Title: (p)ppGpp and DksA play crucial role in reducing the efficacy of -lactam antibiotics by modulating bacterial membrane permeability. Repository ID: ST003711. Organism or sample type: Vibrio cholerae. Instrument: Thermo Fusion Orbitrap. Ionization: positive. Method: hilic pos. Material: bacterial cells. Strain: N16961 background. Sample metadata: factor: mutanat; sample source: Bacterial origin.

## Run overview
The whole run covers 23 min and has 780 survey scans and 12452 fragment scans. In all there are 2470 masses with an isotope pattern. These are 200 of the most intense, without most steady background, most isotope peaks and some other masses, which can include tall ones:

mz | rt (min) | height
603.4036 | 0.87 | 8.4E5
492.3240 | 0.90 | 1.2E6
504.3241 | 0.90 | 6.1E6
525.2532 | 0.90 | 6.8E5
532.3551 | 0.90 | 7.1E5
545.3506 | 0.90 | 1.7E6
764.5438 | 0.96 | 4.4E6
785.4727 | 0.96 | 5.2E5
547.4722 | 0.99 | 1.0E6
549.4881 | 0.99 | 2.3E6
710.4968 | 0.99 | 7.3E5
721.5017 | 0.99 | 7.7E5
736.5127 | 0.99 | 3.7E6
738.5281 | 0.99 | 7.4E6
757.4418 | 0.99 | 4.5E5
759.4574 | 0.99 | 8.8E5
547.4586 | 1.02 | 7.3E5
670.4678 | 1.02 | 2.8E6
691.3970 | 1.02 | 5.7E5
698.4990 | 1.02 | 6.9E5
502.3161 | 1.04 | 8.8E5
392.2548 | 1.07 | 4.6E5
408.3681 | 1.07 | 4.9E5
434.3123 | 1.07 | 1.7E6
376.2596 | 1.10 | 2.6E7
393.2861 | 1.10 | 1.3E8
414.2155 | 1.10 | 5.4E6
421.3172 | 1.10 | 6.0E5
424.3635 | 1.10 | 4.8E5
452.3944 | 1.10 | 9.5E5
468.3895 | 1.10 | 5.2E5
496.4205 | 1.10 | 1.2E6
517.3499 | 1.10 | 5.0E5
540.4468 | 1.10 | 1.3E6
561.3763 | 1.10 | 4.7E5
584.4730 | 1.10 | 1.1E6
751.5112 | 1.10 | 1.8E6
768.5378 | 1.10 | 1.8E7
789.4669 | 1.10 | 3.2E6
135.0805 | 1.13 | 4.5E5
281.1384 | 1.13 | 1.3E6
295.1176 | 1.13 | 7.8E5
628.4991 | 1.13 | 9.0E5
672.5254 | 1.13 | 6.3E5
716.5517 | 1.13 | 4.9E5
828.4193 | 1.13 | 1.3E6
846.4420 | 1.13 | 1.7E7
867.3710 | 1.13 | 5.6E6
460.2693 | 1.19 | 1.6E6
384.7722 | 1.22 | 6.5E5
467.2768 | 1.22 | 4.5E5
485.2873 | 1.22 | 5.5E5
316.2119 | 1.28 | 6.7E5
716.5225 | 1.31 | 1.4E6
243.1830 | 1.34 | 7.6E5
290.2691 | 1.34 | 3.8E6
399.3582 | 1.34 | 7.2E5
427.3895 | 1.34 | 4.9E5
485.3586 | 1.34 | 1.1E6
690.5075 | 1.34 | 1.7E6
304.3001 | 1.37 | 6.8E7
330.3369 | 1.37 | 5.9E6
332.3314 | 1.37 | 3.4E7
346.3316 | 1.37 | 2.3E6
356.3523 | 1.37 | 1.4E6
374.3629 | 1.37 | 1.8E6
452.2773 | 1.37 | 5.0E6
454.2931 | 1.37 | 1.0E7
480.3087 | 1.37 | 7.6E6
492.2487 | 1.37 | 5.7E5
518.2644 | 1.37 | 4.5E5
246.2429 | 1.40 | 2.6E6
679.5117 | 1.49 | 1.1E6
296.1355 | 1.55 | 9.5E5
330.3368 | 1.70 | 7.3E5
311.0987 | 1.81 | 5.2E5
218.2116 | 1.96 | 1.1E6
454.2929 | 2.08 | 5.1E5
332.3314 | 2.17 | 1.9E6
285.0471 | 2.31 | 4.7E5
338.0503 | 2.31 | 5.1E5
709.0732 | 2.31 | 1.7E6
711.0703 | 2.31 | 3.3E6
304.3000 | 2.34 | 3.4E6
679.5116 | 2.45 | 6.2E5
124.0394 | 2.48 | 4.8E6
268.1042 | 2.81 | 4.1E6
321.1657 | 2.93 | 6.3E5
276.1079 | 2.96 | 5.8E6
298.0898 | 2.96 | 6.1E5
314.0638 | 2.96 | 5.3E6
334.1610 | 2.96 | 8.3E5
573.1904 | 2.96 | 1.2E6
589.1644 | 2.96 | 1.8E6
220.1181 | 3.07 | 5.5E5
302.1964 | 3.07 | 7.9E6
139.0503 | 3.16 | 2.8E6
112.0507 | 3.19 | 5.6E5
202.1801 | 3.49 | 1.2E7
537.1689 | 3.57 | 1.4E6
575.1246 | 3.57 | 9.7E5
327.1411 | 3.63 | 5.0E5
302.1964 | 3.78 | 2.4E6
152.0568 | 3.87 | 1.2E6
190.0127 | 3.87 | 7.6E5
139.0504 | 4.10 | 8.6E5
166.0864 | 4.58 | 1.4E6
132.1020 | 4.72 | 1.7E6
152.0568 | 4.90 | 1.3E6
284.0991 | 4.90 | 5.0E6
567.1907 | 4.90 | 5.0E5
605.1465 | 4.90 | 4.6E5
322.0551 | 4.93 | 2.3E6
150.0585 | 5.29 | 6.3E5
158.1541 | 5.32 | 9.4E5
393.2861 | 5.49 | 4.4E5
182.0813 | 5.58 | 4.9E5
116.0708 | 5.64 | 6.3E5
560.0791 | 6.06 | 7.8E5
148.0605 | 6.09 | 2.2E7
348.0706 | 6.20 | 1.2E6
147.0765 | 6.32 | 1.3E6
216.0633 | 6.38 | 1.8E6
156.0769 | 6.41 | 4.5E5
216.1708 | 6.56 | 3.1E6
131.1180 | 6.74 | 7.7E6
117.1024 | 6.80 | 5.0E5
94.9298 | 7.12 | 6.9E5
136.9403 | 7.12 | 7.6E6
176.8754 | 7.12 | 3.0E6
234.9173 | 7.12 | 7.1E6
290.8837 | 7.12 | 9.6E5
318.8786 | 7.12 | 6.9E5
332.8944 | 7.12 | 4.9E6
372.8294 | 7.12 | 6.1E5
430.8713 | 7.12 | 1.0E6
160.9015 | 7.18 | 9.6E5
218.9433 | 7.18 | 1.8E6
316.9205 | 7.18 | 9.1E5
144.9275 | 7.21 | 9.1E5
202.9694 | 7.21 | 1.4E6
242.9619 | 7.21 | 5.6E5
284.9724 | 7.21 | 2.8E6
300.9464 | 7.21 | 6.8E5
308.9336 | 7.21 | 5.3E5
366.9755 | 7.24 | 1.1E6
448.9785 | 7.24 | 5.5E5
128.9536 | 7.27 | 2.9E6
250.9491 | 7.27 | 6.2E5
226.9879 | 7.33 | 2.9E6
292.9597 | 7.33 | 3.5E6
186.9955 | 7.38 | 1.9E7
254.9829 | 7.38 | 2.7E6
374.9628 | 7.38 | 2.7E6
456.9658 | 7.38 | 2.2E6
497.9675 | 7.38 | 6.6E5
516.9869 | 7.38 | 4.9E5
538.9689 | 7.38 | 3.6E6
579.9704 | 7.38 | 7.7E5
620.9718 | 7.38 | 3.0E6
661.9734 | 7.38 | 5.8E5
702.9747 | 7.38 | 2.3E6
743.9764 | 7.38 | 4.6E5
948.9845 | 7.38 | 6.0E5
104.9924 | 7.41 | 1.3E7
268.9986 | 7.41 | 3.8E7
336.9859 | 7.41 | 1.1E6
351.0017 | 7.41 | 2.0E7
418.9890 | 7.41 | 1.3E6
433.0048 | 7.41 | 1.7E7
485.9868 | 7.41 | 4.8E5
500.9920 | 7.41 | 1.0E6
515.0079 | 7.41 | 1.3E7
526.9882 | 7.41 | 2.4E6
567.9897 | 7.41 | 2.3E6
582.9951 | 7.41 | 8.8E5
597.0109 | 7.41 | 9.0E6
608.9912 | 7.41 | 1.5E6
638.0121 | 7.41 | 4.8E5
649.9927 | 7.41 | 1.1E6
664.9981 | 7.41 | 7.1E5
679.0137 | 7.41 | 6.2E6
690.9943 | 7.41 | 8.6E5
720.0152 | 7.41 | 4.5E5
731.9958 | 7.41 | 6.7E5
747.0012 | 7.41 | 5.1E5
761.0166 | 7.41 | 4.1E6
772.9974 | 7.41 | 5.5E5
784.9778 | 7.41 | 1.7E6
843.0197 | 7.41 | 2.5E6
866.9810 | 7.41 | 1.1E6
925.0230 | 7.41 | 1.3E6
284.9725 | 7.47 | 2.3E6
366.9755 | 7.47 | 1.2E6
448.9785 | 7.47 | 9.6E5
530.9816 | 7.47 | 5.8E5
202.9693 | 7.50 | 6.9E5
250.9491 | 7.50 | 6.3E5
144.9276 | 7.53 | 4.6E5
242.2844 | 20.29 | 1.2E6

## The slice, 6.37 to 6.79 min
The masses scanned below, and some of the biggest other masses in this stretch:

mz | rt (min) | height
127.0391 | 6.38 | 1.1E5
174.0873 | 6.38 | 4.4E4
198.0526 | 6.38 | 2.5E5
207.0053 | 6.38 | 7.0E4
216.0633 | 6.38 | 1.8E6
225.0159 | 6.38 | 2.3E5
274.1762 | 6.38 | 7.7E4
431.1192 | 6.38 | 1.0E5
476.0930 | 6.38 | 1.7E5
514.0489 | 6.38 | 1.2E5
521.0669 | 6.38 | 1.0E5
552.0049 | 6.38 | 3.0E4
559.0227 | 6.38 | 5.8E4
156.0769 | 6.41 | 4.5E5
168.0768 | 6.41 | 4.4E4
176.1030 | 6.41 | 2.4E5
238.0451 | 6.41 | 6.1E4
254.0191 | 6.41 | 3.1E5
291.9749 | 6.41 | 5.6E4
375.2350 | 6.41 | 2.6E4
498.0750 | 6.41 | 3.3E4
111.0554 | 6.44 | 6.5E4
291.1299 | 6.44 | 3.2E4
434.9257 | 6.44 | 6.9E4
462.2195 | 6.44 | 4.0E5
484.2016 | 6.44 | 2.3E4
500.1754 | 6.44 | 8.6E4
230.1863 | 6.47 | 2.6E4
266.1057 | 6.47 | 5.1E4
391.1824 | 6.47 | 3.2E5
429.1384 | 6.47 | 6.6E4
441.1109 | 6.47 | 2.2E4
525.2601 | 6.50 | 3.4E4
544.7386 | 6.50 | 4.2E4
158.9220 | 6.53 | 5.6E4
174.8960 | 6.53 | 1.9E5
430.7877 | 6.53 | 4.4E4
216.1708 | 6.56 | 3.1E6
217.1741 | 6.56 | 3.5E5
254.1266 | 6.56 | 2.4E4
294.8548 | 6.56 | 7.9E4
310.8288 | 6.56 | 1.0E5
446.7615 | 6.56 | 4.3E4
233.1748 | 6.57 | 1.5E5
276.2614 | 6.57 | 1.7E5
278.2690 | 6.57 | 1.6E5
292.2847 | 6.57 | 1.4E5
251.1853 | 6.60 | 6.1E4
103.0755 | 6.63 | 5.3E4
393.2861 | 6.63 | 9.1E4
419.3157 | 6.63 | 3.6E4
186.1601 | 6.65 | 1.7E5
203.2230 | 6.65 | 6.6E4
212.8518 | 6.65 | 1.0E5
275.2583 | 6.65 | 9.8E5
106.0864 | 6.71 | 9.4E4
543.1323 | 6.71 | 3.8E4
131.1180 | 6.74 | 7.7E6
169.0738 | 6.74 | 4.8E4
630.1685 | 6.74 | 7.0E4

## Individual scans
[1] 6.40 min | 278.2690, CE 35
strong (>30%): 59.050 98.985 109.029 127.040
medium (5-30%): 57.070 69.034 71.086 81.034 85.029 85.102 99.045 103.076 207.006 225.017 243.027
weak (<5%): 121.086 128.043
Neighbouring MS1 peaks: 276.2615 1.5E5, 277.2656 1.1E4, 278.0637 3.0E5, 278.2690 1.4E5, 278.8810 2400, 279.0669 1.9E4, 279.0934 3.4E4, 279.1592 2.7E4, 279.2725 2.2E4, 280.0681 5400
Best ion formula, uncertain: C15H36NO3+. The spectrum may be mixed.

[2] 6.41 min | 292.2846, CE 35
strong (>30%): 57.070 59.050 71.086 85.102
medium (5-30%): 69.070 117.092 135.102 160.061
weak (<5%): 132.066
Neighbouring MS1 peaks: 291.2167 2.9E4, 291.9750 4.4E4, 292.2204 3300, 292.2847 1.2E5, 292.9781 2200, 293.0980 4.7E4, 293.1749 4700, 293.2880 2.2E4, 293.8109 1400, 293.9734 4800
C16H38NO3+; most likely C16H34O3 as [M+NH4]+. No structure assigned.
Peaks:
  57.070 = C4H9+
  59.050 = C3H7O+
  69.070 = C5H9+
  71.086 = C5H11+
  85.102 = C6H13+
  117.092 = C6H13O2+
  135.102 = C6H15O3+

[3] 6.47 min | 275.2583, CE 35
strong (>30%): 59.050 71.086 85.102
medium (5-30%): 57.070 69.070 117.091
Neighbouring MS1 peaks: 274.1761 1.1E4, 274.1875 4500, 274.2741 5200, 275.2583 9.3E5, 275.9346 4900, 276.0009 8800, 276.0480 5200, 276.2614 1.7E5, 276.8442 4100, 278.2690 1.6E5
C16H35O3+; most likely C16H34O3 as [M+H]+. No structure assigned.
Peaks:
  57.070 = C4H9+
  59.050 = C3H7O+
  69.070 = C5H9+
  71.086 = C5H11+
  85.102 = C6H13+
  117.091 = C6H13O2+
Structure candidates for C16H34O3 [M+H]+, most likely first:
  1-(1-decoxypropan-2-yloxy)propan-2-ol, CCCCCCCCCCOCC(C)OCC(C)O 11%
  CC(C)CCCC(C)CCOCC(C)OCC(C)O (in silico) 8%
  not listed 81%

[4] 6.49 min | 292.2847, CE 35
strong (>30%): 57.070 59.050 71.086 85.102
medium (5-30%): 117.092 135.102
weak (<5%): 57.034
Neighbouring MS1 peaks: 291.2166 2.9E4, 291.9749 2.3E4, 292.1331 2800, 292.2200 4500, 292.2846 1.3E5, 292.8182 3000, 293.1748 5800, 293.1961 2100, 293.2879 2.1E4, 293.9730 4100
C16H38NO3+; most likely C16H34O3 as [M+NH4]+. No structure assigned.
Peaks:
  57.070 = C4H9+
  59.050 = C3H7O+
  71.086 = C5H11+
  85.102 = C6H13+
  117.092 = C6H13O2+
  135.102 = C6H15O3+

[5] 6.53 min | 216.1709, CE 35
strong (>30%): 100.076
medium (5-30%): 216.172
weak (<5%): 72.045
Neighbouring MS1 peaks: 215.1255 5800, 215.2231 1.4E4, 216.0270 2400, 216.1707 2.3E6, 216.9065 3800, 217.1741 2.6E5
The ion is C10H22N3O2+.
Peaks:
  100.076 = C5H10NO+
  216.172 = C10H22N3O2+ precursor

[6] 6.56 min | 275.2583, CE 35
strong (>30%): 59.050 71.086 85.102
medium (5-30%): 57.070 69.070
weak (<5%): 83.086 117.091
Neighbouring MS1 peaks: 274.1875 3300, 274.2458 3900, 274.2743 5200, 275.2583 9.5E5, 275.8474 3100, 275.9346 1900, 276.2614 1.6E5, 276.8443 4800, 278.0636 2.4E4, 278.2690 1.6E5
C16H35O3+; most likely C16H34O3 as [M+H]+. No structure assigned.
Peaks:
  57.070 = C4H9+
  59.050 = C3H7O+
  69.070 = C5H9+
  71.086 = C5H11+
  85.102 = C6H13+
  117.091 = C6H13O2+
Structure candidates for C16H34O3 [M+H]+, most likely first:
  1-(1-decoxypropan-2-yloxy)propan-2-ol, CCCCCCCCCCOCC(C)OCC(C)O 11%
  CC(C)CCCC(C)CCOCC(C)OCC(C)O (in silico) 8%
  not listed 81%

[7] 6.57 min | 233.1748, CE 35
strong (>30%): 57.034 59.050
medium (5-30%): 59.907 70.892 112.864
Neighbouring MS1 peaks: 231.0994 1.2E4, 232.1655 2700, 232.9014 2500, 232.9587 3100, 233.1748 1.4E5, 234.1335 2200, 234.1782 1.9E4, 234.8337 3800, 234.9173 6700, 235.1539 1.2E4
The ion is C12H25O4+.
Peaks:
  57.034 = C3H5O+
  59.050 = C3H7O+

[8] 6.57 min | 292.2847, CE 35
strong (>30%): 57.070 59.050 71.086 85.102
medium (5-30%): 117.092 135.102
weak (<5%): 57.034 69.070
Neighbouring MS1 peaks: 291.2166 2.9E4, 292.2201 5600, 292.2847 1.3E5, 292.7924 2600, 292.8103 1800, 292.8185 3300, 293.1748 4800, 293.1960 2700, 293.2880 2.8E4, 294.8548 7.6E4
C16H38NO3+; most likely C16H34O3 as [M+NH4]+. No structure assigned.
Peaks:
  57.070 = C4H9+
  59.050 = C3H7O+
  71.086 = C5H11+
  85.102 = C6H13+
  117.092 = C6H13O2+
  135.102 = C6H15O3+

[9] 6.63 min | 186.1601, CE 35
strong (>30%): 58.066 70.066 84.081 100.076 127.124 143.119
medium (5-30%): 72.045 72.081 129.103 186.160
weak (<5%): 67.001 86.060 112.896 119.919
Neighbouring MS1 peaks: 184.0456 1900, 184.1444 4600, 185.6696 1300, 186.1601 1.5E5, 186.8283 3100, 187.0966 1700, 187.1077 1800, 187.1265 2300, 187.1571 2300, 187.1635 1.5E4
C9H20N3O+; most likely C9H19N3O as [M+H]+. No structure assigned.
Peaks:
  58.066 = C3H8N+
  70.066 = C4H8N+
  72.045 = C3H6NO+
  72.081 = C4H10N+
  84.081 = C5H10N+
  86.060 = C4H8NO+
  100.076 = C5H10NO+
  127.124 = C7H15N2+
  129.103 = C6H13N2O+
  143.119 = C7H15N2O+
  186.160 = C9H20N3O+ precursor

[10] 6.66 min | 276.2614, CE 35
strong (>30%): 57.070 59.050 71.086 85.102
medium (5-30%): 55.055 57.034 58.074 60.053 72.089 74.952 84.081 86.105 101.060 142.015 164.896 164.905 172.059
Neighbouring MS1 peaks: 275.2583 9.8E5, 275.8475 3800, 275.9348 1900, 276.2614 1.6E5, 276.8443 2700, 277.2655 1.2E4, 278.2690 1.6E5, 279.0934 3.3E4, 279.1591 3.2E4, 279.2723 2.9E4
No confident formula. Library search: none.

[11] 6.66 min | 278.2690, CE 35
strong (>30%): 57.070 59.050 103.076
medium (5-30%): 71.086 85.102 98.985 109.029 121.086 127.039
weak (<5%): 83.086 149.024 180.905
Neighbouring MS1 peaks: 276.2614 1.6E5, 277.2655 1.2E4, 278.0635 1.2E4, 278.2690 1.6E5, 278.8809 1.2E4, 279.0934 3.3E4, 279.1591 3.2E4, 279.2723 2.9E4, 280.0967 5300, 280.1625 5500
[M+NH4]+ of C15H32O3; a weak lead is 1-[2-(2-methoxyethoxy)ethoxy]decane, CCCCCCCCCCOCCOCCOC or something close to it. Class: Organooxygen compounds.
Peaks:
  57.070 = C4H9+
  59.050 = C3H7O+
  71.086 = C5H11+
  85.102 = C6H13+
  103.076 = C5H11O2+
  121.086 = C5H13O3+

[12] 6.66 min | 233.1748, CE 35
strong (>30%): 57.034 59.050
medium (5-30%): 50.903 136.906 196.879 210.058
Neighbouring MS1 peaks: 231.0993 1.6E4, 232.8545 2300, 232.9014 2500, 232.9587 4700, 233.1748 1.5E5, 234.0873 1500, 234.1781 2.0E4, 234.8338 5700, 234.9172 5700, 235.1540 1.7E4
Best ion formula, uncertain: C12H25O4+.
Peaks:
  57.034 = C3H5O+
  59.050 = C3H7O+

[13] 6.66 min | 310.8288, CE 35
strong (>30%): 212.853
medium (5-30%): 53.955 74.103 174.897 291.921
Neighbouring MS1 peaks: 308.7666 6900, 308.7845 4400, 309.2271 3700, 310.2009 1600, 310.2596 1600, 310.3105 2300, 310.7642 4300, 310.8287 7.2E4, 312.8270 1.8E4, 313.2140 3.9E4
Likely inorganic or metal-containing ion.

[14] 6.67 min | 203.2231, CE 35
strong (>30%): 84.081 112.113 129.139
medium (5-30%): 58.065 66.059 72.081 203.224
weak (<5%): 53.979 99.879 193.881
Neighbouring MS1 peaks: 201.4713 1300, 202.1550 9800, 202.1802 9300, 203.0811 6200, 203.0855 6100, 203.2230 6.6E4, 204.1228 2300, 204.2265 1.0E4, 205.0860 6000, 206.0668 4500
[M+H]+, C10H26N4, NCCCNCCCCNCCCN, Spermine [level 2].
Peaks:
  58.065 = C3H8N+
  72.081 = C4H10N+
  84.081 = C5H10N+
  129.139 = C7H17N2+ (*CCCCNCCCN)
  203.224 = C10H27N4+ precursor

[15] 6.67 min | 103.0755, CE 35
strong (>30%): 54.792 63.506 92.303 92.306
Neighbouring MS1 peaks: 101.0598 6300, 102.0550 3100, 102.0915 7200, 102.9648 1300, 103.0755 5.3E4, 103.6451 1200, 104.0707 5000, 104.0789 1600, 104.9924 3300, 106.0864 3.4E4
Best ion formula, uncertain: C5H11O2+. A better scan would help confirm this. Some main peaks are unassigned, so the spectrum may be mixed.

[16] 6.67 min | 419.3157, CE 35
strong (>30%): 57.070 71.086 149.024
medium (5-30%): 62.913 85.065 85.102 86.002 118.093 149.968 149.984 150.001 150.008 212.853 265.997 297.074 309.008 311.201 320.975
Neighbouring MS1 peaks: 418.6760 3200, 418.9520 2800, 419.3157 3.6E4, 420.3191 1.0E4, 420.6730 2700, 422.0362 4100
C26H43O4+; most likely C26H42O4 as [M+H]+. No structure assigned.
Peaks:
  57.070 = C4H9+
  71.086 = C5H11+
  85.065 = C5H9O+
  85.102 = C6H13+
  149.024 = C8H5O3+
Structure candidates for C26H42O4 [M+H]+, most likely first:
  Maxacalcitol, C=C1C(=CC=C2CCCC3(C)C2CCC3C(C)OCCC(C)(C)O)CC(O)CC1O 43%
  Diisononyl phthalate, CC(C)CCCCCCOC(=O)c1ccccc1C(=O)OCCCCCCC(C)C 9%
  Octyl decyl phthalate, CCCCCCCCCCOC(=O)c1ccccc1C(=O)OCCCCCCCC 7%
  Dinonyl phthalate, CCCCCCCCCOC(=O)c1ccccc1C(=O)OCCCCCCCCC 4%
  not listed 37%

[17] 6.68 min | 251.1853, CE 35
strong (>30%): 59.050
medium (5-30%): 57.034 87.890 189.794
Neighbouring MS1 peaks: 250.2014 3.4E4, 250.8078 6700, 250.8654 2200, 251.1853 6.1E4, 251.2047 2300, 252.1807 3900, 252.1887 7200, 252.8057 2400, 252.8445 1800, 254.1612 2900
Likely Tetrapropylene glycol, CC(O)COC(C)COC(C)COC(C)CO (C12H26O5, [M+H]+).
Peaks:
  57.034 = C3H5O+
  59.050 = C3H7O+
Structure candidates for C12H26O5 [M+H]+, most likely first:
  Tetrapropylene glycol, CC(O)COC(C)COC(C)COC(C)CO 70%
  CC(O)COC(C)COCC(C)OCC(C)O 5%
  not listed 25%

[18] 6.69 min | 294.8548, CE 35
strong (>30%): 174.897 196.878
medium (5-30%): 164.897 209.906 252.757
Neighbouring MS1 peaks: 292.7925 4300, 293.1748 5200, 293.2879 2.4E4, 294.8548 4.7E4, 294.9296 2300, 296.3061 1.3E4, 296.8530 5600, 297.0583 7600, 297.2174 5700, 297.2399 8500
Likely inorganic or metal-containing ion.

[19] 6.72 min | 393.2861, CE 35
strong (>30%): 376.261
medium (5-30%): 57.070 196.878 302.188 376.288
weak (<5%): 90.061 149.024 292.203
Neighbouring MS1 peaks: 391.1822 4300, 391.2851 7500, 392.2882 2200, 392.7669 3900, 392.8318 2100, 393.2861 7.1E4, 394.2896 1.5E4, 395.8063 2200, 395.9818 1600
[M+NH4]+ of C21H33N3O3; a weak lead is CC(C)(C)C(=O)Nc1cc(NC(=O)C(C)(C)C)cc(NC(=O)C(C)(C)C)c1 or something close to it.
Peaks:
  57.070 = C4H9+
  376.261 = C21H34N3O3+
Structure candidates for C21H33N3O3 [M+NH4]+, most likely first:
  CC(C)(C)C(=O)Nc1cc(NC(=O)C(C)(C)C)cc(NC(=O)C(C)(C)C)c1 36%
  not listed 64%

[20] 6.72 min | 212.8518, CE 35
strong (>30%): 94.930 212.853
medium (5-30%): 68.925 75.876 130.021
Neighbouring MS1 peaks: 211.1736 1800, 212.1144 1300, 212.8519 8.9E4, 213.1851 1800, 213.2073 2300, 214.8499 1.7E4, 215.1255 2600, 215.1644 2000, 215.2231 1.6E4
Likely inorganic or metal-containing ion.

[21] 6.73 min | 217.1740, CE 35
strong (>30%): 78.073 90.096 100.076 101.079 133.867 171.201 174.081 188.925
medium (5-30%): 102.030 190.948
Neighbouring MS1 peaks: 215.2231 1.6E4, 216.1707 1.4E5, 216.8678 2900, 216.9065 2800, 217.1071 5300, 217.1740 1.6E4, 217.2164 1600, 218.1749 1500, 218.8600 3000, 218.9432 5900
The ion is C10H22N3O2+. What was isolated is the M+1 isotope of that ion.

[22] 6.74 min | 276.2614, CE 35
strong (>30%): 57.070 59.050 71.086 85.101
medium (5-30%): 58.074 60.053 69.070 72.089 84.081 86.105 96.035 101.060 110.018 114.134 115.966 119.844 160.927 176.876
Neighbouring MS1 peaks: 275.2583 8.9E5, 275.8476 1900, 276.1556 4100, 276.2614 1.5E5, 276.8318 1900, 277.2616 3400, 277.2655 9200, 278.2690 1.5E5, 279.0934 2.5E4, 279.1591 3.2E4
C16H35O3+; most likely C16H34O3 as [M+H]+. No structure assigned. What was isolated is the M+1 isotope of that ion.

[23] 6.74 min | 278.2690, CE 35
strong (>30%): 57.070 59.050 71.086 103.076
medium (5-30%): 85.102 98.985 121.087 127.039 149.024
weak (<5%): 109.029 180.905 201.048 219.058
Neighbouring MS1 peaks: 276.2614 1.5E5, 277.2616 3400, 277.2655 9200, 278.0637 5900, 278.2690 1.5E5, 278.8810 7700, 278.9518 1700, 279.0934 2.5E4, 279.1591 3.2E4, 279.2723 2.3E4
[M+NH4]+ of C15H32O3; a weak lead is 1-[2-(2-methoxyethoxy)ethoxy]decane, CCCCCCCCCCOCCOCCOC or something close to it.
Peaks:
  57.070 = C4H9+
  59.050 = C3H7O+
  71.086 = C5H11+
  85.102 = C6H13+
  103.076 = C5H11O2+
  121.087 = C5H13O3+

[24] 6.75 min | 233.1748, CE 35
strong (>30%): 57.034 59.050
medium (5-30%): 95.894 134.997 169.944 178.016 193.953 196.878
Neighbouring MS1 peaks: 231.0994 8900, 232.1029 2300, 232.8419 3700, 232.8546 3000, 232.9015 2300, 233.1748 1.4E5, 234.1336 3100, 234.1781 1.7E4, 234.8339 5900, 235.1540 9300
C12H25O4+; most likely C12H24O4 as [M+H]+. No structure assigned. A better scan would help confirm this.
Peaks:
  57.034 = C3H5O+
  59.050 = C3H7O+

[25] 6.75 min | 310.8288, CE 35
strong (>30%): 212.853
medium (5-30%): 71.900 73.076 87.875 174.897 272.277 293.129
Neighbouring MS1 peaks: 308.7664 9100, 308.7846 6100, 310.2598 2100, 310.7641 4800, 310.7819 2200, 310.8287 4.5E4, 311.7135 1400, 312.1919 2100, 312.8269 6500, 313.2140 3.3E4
Likely inorganic or metal-containing ion.

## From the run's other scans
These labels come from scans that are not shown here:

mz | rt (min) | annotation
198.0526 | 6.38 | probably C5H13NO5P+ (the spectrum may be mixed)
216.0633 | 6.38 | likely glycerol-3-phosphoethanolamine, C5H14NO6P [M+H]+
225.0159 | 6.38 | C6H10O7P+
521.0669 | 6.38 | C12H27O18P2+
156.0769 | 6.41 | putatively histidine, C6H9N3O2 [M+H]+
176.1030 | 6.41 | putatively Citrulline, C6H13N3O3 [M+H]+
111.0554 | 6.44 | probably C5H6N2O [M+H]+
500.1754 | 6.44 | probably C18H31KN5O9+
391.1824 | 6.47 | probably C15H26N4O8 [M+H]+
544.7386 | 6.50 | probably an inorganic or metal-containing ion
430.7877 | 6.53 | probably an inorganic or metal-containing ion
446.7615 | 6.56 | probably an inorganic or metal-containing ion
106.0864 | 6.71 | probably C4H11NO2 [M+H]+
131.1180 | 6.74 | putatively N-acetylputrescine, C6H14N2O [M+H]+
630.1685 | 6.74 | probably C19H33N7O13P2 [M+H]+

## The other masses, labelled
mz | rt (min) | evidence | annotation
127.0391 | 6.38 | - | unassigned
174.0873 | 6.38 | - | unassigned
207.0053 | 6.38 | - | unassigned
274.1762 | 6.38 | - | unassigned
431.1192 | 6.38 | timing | probably [2M+H]+ of the molecule that gives 216.0633 (likely glycerol-3-phosphoethanolamine)
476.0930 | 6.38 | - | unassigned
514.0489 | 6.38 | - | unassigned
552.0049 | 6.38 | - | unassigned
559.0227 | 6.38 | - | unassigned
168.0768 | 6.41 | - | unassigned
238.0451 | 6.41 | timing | probably [M+Na]+ of the molecule that gives 216.0633 (likely glycerol-3-phosphoethanolamine)
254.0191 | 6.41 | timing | probably [M+K]+ of the molecule that gives 216.0633 (likely glycerol-3-phosphoethanolamine)
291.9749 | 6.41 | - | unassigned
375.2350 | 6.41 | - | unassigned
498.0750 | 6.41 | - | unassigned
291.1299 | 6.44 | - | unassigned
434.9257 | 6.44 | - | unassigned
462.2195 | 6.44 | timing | probably [M+H]+ of the molecule that gives 500.1754 (C18H31N5O9)
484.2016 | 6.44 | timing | probably [M+Na]+ of the molecule that gives 500.1754 (C18H31N5O9)
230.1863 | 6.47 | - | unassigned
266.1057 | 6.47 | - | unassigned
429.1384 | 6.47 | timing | probably [M+K]+ of the molecule that gives 391.1824 (C15H26N4O8)
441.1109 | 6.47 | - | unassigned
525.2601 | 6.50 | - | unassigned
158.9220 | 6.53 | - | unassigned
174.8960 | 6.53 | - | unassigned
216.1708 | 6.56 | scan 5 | C10H22N3O2+
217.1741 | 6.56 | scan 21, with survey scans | probably an isotope peak of 216.1708
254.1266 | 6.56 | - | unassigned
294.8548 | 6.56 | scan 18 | probably an inorganic or metal-containing ion
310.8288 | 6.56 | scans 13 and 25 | probably an inorganic or metal-containing ion
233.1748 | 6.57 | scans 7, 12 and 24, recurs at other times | probably C12H24O4 [M+H]+ (perhaps background, or a peak's tail)
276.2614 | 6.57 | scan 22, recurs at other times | perhaps an isotope peak of C16H35O3+ (perhaps background, or a peak's tail)
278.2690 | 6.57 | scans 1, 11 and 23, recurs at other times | tentatively 1-[2-(2-methoxyethoxy)ethoxy]decane or an isomer, C15H32O3 [M+NH4]+, usually a lab contaminant (perhaps background, or a peak's tail)
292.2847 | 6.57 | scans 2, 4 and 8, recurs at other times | probably C16H34O3 [M+NH4]+ (perhaps background, or a peak's tail)
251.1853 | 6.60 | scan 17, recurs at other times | likely Tetrapropylene glycol, C12H26O5 [M+H]+, usually a lab contaminant (perhaps background, or a peak's tail)
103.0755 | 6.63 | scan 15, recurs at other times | tentatively C5H11O2+ (the spectrum may be mixed) (perhaps background, or a peak's tail)
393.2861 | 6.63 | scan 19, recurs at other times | tentatively CC(C)(C)C(=O)Nc1cc(NC(=O)C(C)(C)C)cc(NC(=O)C(C)(C)C)c1 or an isomer, C21H33N3O3 [M+NH4]+, usually a lab contaminant (perhaps background, or a peak's tail)
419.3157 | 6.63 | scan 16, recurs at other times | probably C26H42O4 [M+H]+ (perhaps background, or a peak's tail)
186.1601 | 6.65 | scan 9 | probably C9H19N3O [M+H]+
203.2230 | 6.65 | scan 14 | putatively Spermine, C10H26N4 [M+H]+
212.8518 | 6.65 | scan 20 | probably an inorganic or metal-containing ion
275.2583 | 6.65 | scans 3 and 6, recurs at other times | probably C16H34O3 [M+H]+ (perhaps background, or a peak's tail)
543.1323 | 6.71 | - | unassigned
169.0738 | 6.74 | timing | probably [M+K]+ of the molecule that gives 131.1180 (putatively N-acetylputrescine)

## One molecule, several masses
- At 6.38 min, 4 masses probably come from one molecule, likely glycerol-3-phosphoethanolamine (C5H14NO6P): 216.0633 [M+H]+, 238.0451 [M+Na]+, 254.0191 [M+K]+ and 431.1192 [2M+H]+.
- At 6.44 min, 3 masses probably come from one molecule, C18H31N5O9: 500.1754 [M+K]+, 462.2195 [M+H]+ and 484.2016 [M+Na]+.
- At 6.47 min, 2 masses probably come from one molecule, C15H26N4O8: 391.1824 [M+H]+ and 429.1384 [M+K]+.
- At 6.74 min, 2 masses probably come from one molecule, putatively N-acetylputrescine (C6H14N2O): 131.1180 [M+H]+ and 169.0738 [M+K]+.